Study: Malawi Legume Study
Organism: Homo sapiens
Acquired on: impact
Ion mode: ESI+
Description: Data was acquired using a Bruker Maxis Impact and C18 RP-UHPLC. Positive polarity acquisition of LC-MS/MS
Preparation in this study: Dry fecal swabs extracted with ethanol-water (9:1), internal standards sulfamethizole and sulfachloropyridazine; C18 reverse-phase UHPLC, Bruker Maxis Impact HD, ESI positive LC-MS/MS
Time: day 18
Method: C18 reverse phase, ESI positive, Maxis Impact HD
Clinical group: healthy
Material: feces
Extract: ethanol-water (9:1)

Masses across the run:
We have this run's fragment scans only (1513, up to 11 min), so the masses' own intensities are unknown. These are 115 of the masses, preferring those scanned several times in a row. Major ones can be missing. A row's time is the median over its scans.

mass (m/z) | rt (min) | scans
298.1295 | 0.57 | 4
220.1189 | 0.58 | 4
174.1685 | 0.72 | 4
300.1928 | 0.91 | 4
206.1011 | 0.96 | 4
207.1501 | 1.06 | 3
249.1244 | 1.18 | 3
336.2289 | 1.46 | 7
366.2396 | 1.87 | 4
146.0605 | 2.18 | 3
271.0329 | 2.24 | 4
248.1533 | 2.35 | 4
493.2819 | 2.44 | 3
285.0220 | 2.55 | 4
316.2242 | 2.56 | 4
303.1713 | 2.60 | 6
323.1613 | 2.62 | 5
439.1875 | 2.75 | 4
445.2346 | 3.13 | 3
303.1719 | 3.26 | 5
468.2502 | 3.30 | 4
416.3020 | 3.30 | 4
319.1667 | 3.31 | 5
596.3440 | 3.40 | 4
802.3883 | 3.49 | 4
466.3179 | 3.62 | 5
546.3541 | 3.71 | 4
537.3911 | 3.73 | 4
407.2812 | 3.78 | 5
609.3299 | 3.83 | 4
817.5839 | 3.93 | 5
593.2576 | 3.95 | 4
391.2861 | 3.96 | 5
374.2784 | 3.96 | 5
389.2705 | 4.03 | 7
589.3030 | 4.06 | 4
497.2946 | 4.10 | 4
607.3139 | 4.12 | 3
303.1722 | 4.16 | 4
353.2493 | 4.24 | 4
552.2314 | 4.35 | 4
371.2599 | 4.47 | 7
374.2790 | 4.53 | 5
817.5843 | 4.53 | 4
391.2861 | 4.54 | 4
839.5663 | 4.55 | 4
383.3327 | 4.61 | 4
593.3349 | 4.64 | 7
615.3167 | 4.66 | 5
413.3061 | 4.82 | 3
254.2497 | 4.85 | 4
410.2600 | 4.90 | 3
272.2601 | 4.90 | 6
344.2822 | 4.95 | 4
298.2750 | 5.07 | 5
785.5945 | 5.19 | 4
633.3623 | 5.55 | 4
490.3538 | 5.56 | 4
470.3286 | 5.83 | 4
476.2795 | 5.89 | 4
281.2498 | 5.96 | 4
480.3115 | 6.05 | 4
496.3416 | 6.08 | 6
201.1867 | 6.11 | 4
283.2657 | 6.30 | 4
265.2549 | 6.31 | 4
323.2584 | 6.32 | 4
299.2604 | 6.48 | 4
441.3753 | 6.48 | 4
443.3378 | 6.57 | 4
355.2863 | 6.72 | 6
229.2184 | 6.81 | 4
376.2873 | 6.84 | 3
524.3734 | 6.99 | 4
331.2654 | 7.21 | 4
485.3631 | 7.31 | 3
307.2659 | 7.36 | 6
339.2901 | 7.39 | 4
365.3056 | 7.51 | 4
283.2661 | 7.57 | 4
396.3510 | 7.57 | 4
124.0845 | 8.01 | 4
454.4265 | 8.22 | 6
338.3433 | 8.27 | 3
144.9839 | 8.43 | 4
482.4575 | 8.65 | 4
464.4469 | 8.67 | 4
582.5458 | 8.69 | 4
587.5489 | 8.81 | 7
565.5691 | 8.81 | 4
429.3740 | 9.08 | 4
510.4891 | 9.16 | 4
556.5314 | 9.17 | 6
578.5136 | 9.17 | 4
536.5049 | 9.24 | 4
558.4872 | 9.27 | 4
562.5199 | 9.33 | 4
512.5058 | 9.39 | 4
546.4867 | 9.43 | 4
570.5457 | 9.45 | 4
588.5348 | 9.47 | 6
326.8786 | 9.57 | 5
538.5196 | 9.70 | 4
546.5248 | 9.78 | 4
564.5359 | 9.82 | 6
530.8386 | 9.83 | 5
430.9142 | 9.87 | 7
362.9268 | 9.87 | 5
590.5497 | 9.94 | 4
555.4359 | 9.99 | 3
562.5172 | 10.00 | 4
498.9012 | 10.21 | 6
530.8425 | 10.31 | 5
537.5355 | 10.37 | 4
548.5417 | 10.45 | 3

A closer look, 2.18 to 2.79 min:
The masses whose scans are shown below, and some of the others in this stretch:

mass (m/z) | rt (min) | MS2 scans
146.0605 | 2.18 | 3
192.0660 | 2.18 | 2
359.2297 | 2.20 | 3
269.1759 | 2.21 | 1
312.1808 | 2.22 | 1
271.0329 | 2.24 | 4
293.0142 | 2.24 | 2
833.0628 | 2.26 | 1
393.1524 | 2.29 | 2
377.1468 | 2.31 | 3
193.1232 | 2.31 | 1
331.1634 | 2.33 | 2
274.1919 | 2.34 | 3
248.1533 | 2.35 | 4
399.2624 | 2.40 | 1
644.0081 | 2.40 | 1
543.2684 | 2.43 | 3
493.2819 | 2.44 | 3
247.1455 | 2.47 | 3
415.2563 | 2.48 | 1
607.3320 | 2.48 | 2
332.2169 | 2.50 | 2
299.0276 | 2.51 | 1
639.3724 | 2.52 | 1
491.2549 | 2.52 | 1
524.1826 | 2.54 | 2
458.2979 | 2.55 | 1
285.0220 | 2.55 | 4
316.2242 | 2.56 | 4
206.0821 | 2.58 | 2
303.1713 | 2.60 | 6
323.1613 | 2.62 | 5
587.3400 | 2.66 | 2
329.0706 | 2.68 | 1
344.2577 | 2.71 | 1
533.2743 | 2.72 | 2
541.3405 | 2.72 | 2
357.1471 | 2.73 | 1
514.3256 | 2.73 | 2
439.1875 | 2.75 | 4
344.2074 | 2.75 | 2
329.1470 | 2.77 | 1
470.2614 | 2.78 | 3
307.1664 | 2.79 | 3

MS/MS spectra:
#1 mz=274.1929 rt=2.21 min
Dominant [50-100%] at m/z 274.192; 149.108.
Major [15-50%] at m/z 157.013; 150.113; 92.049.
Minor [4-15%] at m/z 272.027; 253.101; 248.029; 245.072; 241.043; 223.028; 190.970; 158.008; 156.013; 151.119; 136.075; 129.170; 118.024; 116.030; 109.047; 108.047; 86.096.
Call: Fragments with one fitting formula: 86.096 C5H12N+.

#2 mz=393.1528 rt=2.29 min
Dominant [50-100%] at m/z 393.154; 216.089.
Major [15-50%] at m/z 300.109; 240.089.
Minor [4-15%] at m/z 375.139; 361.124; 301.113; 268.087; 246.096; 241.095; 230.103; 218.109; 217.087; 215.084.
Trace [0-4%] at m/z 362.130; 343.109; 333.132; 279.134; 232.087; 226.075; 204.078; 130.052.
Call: Tentatively COC(=O)NC(C(=O)OC)C(O)Cc1c(C)nc2n(C)c3nc[nH]c3c(=O)n12 (C16H20N6O6, [M+H]+). Confidence 0.63. Likely class: Carboxylic acids and derivatives.
Peaks:
- 393.154 precursor
- 361.124 C15H17N6O5+ loss of CH4O
- 333.132 C14H17N6O4+ loss of C2H4O2
- 300.109 C14H14N5O3+ loss of C2H7NO3
- 232.087 C15H10N3+
- 215.084 C12H11N2O2+ loss of C4H10N4O4
- 130.052 C5H8NO3+
Candidates for C16H20N6O6 [M+H]+, with the chance of each:
- COC(=O)NC(C(=O)OC)C(O)Cc1c(C)nc2n(C)c3nc[nH]c3c(=O)n12: 63%
- COC(=O)NC(CC(O)c1c(C)nc2n(C)c3nc[nH]c3c(=O)n12)C(=O)OC (in silico): 3%
- something else: 34%

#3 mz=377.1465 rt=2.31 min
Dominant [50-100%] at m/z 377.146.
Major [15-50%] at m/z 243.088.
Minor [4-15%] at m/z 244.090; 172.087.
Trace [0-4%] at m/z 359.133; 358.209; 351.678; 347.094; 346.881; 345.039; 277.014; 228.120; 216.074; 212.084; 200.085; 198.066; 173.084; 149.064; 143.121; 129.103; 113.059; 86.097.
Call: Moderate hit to Riboflavin, C(O)(C(O)CO)C(O)Cn1c2nc(=O)[nH]c(=O)c-2nc2cc(C)c(C)cc21; C17H20N4O6 as [M+H]+. The formula is firmer than the structure.
Peaks:
- 377.146 precursor
- 198.066 C11H8N3O+ loss of C6H13NO5
- 172.087 C10H10N3+

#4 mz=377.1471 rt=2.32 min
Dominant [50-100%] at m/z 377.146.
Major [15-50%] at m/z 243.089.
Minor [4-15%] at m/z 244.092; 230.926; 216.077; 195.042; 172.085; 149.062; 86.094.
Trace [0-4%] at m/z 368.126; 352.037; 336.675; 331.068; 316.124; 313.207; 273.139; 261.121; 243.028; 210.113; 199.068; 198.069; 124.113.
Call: Tentatively Riboflavin, Cc1cc2nc3c(=O)[nH]c(=O)nc-3n(CC(O)C(O)C(O)CO)c2cc1C (C17H20N4O6, [M+H]+). Confidence 0.56.
Peaks:
- 377.146 precursor
- 261.121 C9H17N4O5+ loss of C8H4O
- 216.077 C11H10N3O2+ loss of C6H11NO4
- 210.113 C11H16NO3+ loss of C6H5N3O3
- 195.042 C8H7N2O4+ loss of C9H14N2O2
- 149.062 C9H9O2+
- 124.113 C8H14N+
Candidates for C17H20N4O6 [M+H]+, with the chance of each:
- Riboflavin, Cc1cc2nc3c(=O)[nH]c(=O)nc-3n(CC(O)C(O)C(O)CO)c2cc1C: 56%
- Cc1ccc2c(nc3c(=O)[nH]c(=O)nc-3n2CC(O)C(O)C(O)CO)c1C: 6%
- something else: 38%

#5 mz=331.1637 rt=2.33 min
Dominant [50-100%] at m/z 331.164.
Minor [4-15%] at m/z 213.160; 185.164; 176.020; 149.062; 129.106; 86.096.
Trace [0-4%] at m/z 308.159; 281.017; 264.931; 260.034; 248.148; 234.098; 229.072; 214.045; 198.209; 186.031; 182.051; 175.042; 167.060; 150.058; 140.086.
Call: Tentative composition C18H23N2O4+. A better scan would help confirm this.

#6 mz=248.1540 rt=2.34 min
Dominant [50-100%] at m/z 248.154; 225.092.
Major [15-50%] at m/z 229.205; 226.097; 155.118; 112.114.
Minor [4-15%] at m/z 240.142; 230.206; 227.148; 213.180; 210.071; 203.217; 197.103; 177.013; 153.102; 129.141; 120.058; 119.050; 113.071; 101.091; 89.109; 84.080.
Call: Fragments with one fitting formula: 129.141 C7H17N2+, 112.114 C7H14N+, 89.109 C4H13N2+.

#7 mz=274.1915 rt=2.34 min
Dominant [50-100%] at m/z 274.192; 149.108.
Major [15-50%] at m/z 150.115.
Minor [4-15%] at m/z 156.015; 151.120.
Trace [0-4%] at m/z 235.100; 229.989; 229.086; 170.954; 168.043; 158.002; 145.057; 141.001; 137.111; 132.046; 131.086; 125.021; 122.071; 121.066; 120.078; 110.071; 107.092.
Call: Formula candidates: C16H24N3O+, score 0.26.

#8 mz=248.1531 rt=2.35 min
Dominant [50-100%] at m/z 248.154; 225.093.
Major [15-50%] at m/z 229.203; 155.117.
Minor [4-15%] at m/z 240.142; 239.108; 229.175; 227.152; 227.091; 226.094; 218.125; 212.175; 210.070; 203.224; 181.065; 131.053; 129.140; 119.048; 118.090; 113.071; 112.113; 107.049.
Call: Fragments with one fitting formula: 129.140 C7H17N2+, 112.113 C7H14N+.

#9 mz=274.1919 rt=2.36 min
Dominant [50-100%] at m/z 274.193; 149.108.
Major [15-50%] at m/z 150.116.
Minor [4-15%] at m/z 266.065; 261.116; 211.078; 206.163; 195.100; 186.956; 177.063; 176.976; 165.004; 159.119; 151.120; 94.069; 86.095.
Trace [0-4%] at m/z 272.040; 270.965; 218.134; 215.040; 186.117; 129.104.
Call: Formula candidates: C16H24N3O+, score 0.10.

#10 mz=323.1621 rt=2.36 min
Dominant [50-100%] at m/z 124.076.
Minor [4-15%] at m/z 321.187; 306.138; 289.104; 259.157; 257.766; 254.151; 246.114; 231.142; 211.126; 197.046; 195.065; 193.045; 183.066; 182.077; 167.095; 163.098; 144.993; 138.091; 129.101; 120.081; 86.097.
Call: Tentative composition C16H23N2O5+. A better scan would help confirm this. Confidence 0.77.
Peaks:
- 246.114 C14H16NO3+ loss of C2H7NO2
- 211.126 C14H15N2+
- 197.046 C9H9O5+ loss of C7H14N2
- 195.065 C10H11O4+ loss of C6H12N2O
- 183.066 C9H11O4+ loss of C7H12N2O
- 163.098 C7H15O4+ loss of C9H8N2O
- 138.091 C8H12NO+ loss of C8H11NO4
- 129.101 C6H13N2O+ loss of C10H10O4
- 124.076 C7H10NO+ loss of C9H13NO4
- 120.081 C8H10N+
- 86.097 C5H12N+

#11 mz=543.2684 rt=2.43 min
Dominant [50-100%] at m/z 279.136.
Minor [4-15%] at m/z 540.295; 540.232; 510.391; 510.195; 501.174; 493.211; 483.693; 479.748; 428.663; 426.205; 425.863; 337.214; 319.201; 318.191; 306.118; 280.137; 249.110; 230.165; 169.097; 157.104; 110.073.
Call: Level 4: C33H35FN2O4 | [M+H]+.
Peaks:
- 426.205 C28H28NO3+ loss of C5H8FNO
- 337.214 C18H29N2O4+
- 318.191 C19H25FNO2+
- 279.136 C14H19N2O4+
- 249.110 C18H14F+
- 169.097 C8H13N2O2+
- 157.104 C9H14FO+

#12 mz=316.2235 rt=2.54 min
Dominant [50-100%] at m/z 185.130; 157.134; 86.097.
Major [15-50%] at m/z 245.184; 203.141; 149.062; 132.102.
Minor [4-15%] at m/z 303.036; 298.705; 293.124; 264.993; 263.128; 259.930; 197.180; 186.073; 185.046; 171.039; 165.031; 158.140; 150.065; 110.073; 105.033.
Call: Ion C15H30N3O4+, likely [M+H]+ of C15H29N3O4; structure open. Confidence 0.93.
Peaks:
- 203.141 C9H19N2O3+ loss of C6H11NO
- 185.130 C9H17N2O2+ loss of C6H13NO2
- 171.039 C6H7N2O4+
- 157.134 C8H17N2O+ loss of C7H13NO3
- 132.102 C6H14NO2+ loss of C9H16N2O2
- 110.073 C5H8N3+
- 86.097 C5H12N+
Candidates for C15H29N3O4 [M+H]+, with the chance of each:
- Ala-Leu-Leu, CC(C)CC(NC(=O)C(CC(C)C)NC(=O)C(C)N)C(=O)O: 7%
- Ala-Ile-Leu, CCC(C)C(NC(=O)C(C)N)C(=O)NC(CC(C)C)C(=O)O: 4%
- Ala-Ile-Ile, CCC(C)C(NC(=O)C(NC(=O)C(C)N)C(C)CC)C(=O)O: 4%
- Ala-Leu-Ile, CCC(C)C(NC(=O)C(CC(C)C)NC(=O)C(C)N)C(=O)O: 4%
- something else: 81%

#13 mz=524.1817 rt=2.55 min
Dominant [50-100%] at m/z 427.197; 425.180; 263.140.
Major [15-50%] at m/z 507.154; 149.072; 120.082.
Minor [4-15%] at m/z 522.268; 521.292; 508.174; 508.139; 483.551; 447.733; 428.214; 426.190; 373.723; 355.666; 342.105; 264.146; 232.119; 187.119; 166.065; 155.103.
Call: Neutral losses: NH3 to 507.154. Fragments with one fitting formula: 120.082 C8H10N+. Often a marker: 120.082 (phenylalanine immonium); isomers are possible.

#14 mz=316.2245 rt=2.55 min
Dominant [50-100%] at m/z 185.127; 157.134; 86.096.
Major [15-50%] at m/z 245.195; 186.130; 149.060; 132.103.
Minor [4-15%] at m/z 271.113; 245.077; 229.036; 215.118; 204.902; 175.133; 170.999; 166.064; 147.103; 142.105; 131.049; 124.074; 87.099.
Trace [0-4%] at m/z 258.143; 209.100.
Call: Ion C15H30N3O4+, likely [M+H]+ of C15H29N3O4; structure open. Confidence 0.93.
Peaks:
- 175.133 C9H19O3+ loss of C6H11N3O
- 157.134 C8H17N2O+ loss of C7H13NO3
- 149.060 C9H9O2+
- 147.103 C7H15O3+ loss of C8H15N3O
- 132.103 C6H14NO2+ loss of C9H16N2O2
- 131.049 C9H7O+
- 86.096 C5H12N+
Candidates for C15H29N3O4 [M+H]+, with the chance of each:
- Ala-Leu-Leu, CC(C)CC(NC(=O)C(CC(C)C)NC(=O)C(C)N)C(=O)O: 7%
- Ala-Ile-Leu, CCC(C)C(NC(=O)C(C)N)C(=O)NC(CC(C)C)C(=O)O: 4%
- Ala-Ile-Ile, CCC(C)C(NC(=O)C(NC(=O)C(C)N)C(C)CC)C(=O)O: 4%
- Ala-Leu-Ile, CCC(C)C(NC(=O)C(CC(C)C)NC(=O)C(C)N)C(=O)O: 4%
- something else: 81%

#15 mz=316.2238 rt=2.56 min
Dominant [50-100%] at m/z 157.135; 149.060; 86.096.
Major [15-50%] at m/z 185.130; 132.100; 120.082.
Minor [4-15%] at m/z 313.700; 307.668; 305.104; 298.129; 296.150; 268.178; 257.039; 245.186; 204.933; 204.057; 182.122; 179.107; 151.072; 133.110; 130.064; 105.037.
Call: Ion C15H30N3O4+, likely [M+H]+ of C15H29N3O4; structure open. Confidence 0.93.
Peaks:
- 245.186 C12H25N2O3+ loss of C3H5NO
- 185.130 C9H17N2O2+ loss of C6H13NO2
- 157.135 C8H17N2O+ loss of C7H13NO3
- 151.072 C4H11N2O4+ loss of C11H19N
- 149.060 C9H9O2+
- 120.082 C8H10N+
- 86.096 C5H12N+
Candidates for C15H29N3O4 [M+H]+, with the chance of each:
- Ala-Leu-Leu, CC(C)CC(NC(=O)C(CC(C)C)NC(=O)C(C)N)C(=O)O: 7%
- Ala-Ile-Leu, CCC(C)C(NC(=O)C(C)N)C(=O)NC(CC(C)C)C(=O)O: 4%
- Ala-Ile-Ile, CCC(C)C(NC(=O)C(NC(=O)C(C)N)C(C)CC)C(=O)O: 4%
- Ala-Leu-Ile, CCC(C)C(NC(=O)C(CC(C)C)NC(=O)C(C)N)C(=O)O: 4%
- something else: 81%

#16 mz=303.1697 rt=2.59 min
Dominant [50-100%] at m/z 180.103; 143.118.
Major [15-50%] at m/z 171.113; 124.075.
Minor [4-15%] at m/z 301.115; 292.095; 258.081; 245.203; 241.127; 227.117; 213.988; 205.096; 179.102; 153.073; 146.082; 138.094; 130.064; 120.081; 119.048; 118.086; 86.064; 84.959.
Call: Ion C17H23N2O3+, likely [M+H]+ of C17H22N2O3; structure open. A better scan would help confirm this. Confidence 0.81.
Peaks:
- 227.117 C14H15N2O+ loss of C3H8O2
- 205.096 C11H13N2O2+ loss of C6H10O
- 180.103 C10H14NO2+ loss of C7H9NO
- 171.113 C8H15N2O2+ loss of C9H8O
- 146.082 C6H12NO3+ loss of C11H11N
- 143.118 C7H15N2O+ loss of C10H8O2
- 130.064 C9H8N+ loss of C8H15NO3
- 120.081 C8H10N+ loss of C9H13NO3
- 118.086 C5H12NO2+ loss of C12H11NO

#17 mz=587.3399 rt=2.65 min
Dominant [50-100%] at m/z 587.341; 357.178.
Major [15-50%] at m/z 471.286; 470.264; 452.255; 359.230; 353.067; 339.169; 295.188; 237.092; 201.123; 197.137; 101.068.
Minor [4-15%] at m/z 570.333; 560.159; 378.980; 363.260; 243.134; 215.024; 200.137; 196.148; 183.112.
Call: Tentative composition C26H47N6O9+. A better scan would help confirm this. Confidence 0.75.
Peaks:
- 587.341 precursor
- 471.286 C22H39N4O7+ loss of C4H8N2O2
- 470.264 C21H36N5O7+ loss of C5H11NO2
- 452.255 C21H34N5O6+ loss of C5H13NO3
- 359.230 C16H31N4O5+
- 237.092 C16H13O2+

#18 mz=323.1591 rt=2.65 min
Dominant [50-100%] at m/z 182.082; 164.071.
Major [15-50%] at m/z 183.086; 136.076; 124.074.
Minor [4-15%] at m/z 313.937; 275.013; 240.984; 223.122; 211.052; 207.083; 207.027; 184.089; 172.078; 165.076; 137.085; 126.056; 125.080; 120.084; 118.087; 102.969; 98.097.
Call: Tentative composition C16H23N2O5+. Confidence 0.51.
Peaks:
- 207.083 C15H11O+
- 182.082 C9H12NO3+ loss of C7H11NO2
- 172.078 C11H10NO+ loss of C5H13NO4
- 164.071 C9H10NO2+ loss of C7H13NO3
- 136.076 C8H10NO+ loss of C8H13NO4
- 126.056 C6H8NO2+ loss of C10H15NO3
- 118.087 C5H12NO2+
- 98.097 C6H12N+

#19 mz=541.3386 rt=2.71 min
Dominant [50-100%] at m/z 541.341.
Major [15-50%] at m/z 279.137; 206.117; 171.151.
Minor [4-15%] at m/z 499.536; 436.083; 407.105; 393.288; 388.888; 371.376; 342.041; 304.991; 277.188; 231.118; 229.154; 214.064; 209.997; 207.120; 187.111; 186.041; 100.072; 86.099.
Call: Ion C30H45N4O5+, likely [M+H]+ of C30H44N4O5; structure open. A better scan would help confirm this. Confidence 0.77.
Peaks:
- 541.341 precursor
- 393.288 C21H37N4O3+ loss of C9H8O2
- 277.188 C11H25N4O4+
- 231.118 C18H15+
- 229.154 C11H21N2O3+
- 186.041 C7H8NO5+
- 171.151 C9H19N2O+
Candidates for C30H44N4O5 [M+H]+, with the chance of each:
- CC(=O)NCCCNCCCCN(CCCNC(=O)CCc1ccc(O)cc1)C(=O)CCc1ccc(O)cc1 (in silico): 14%
- something else: 86%

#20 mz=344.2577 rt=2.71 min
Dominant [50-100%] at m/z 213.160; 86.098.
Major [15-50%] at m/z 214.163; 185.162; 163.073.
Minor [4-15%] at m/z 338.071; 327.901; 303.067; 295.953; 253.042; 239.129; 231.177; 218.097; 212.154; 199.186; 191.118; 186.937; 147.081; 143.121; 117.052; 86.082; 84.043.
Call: Tentative composition C17H34N3O4+. A better scan would help confirm this. Confidence 0.78.
Peaks:
- 231.177 C16H23O+
- 213.160 C11H21N2O2+ loss of C6H13NO2
- 163.073 C5H11N2O4+ loss of C12H23N
- 147.081 C10H11O+
- 86.098 C5H12N+
Candidates for C17H33N3O4 [M+H]+, with the chance of each:
- Val-Ile-Ile, CCC(C)C(NC(=O)C(NC(=O)C(N)C(C)C)C(C)CC)C(=O)O: 7%
- Val-Ile-Leu, CCC(C)C(NC(=O)C(N)C(C)C)C(=O)NC(CC(C)C)C(=O)O: 6%
- Leu-Val-Ile, CCC(C)C(NC(=O)C(NC(=O)C(N)CC(C)C)C(C)C)C(=O)O: 4%
- Leu-Val-Leu, CC(C)CC(N)C(=O)NC(C(=O)NC(CC(C)C)C(=O)O)C(C)C: 4%
- Ile-Val-Ile, CCC(C)C(N)C(=O)NC(C(=O)NC(C(=O)O)C(C)CC)C(C)C: 3%
- something else: 76%

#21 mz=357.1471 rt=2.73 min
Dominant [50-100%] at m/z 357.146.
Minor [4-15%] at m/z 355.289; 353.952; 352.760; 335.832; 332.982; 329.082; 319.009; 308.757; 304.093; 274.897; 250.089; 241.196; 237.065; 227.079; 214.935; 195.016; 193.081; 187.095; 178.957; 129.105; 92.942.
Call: Tentative composition C19H21N2O5+. A better scan would help confirm this.

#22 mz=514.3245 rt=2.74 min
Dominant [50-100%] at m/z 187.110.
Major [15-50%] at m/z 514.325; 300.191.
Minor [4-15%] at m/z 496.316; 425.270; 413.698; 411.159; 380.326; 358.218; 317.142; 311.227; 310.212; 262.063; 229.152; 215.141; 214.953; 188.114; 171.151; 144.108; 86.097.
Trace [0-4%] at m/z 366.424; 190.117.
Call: Ion C24H44N5O7+, likely [M+H]+ of C24H43N5O7; structure open. A better scan would help confirm this. Confidence 0.74.
Peaks:
- 514.325 precursor
- 496.316 C24H42N5O6+ loss of H2O
- 425.270 C22H37N2O6+ loss of C2H7N3O
- 311.227 C12H31N4O5+
- 262.063 C15H8N3O2+
- 215.141 C10H19N2O3+
- 187.110 C8H15N2O3+
- 171.151 C9H19N2O+
- 86.097 C5H12N+

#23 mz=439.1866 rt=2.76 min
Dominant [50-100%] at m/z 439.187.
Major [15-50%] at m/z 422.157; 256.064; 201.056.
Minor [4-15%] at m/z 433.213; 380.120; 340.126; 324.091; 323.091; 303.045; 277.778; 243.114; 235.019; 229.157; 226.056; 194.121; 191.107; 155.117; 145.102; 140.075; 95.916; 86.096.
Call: Tentative composition C24H27N2O6+. A better scan would help confirm this. Confidence 0.74.
Peaks:
- 439.187 precursor
- 323.091 C19H15O5+ loss of C5H12N2O
- 256.064 C14H10NO4+ loss of C10H17NO2
- 243.114 C14H15N2O2+ loss of C10H12O4
- 201.056 C12H9O3+
- 191.107 C12H15O2+
- 145.102 C11H13+
- 86.096 C5H12N+

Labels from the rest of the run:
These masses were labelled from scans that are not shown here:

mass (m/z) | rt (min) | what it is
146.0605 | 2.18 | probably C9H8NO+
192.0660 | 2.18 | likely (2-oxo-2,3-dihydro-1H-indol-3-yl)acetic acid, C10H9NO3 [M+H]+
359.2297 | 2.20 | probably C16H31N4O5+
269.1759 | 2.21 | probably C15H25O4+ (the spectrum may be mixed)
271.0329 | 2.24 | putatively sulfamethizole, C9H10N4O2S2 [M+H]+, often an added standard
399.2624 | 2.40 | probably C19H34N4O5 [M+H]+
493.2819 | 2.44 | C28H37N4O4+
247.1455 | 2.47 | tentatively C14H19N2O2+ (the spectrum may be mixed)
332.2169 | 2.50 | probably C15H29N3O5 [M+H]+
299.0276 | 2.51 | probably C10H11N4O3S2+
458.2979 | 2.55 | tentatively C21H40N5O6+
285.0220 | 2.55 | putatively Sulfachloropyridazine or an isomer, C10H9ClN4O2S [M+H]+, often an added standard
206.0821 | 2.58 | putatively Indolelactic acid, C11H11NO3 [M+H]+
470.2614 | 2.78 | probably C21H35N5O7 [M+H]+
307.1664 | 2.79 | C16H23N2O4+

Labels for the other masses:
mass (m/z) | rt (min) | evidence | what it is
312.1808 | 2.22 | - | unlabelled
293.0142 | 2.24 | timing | probably [M+Na]+ of the molecule that gives 271.0329 (putatively sulfamethizole), often an added standard
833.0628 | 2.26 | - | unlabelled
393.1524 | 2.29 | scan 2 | tentatively COC(=O)NC(C(=O)OC)C(O)Cc1c(C)nc2n(C)c3nc[nH]c3c(=O)n12, C16H20N6O6 [M+H]+
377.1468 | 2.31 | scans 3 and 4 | tentatively Riboflavin or an isomer, C17H20N4O6 [M+H]+
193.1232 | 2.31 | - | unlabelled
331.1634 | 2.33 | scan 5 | tentatively C18H23N2O4+
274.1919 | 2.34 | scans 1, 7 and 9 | unlabelled
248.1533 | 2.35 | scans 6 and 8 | unlabelled
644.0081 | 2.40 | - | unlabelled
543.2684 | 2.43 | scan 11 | probably C33H35FN2O4 [M+H]+
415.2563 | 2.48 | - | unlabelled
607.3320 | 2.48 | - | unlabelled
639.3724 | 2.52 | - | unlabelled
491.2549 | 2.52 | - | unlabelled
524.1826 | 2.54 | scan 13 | unlabelled
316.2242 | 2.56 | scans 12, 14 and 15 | probably C15H29N3O4 [M+H]+
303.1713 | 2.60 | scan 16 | probably C17H22N2O3 [M+H]+
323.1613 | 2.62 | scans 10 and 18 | tentatively C16H23N2O5+
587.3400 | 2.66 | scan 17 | tentatively C26H47N6O9+
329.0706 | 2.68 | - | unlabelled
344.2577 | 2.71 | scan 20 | tentatively C17H34N3O4+
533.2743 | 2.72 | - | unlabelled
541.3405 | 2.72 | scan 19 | probably C30H44N4O5 [M+H]+
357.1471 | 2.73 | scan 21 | tentatively C19H21N2O5+
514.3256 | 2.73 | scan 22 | probably C24H43N5O7 [M+H]+
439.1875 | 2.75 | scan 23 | tentatively C24H27N2O6+
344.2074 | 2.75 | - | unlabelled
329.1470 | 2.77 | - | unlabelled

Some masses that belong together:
- At 2.24 min, 2 masses probably come from one molecule, putatively sulfamethizole (C9H10N4O2S2), often an added standard: 271.0329 [M+H]+ and 293.0142 [M+Na]+.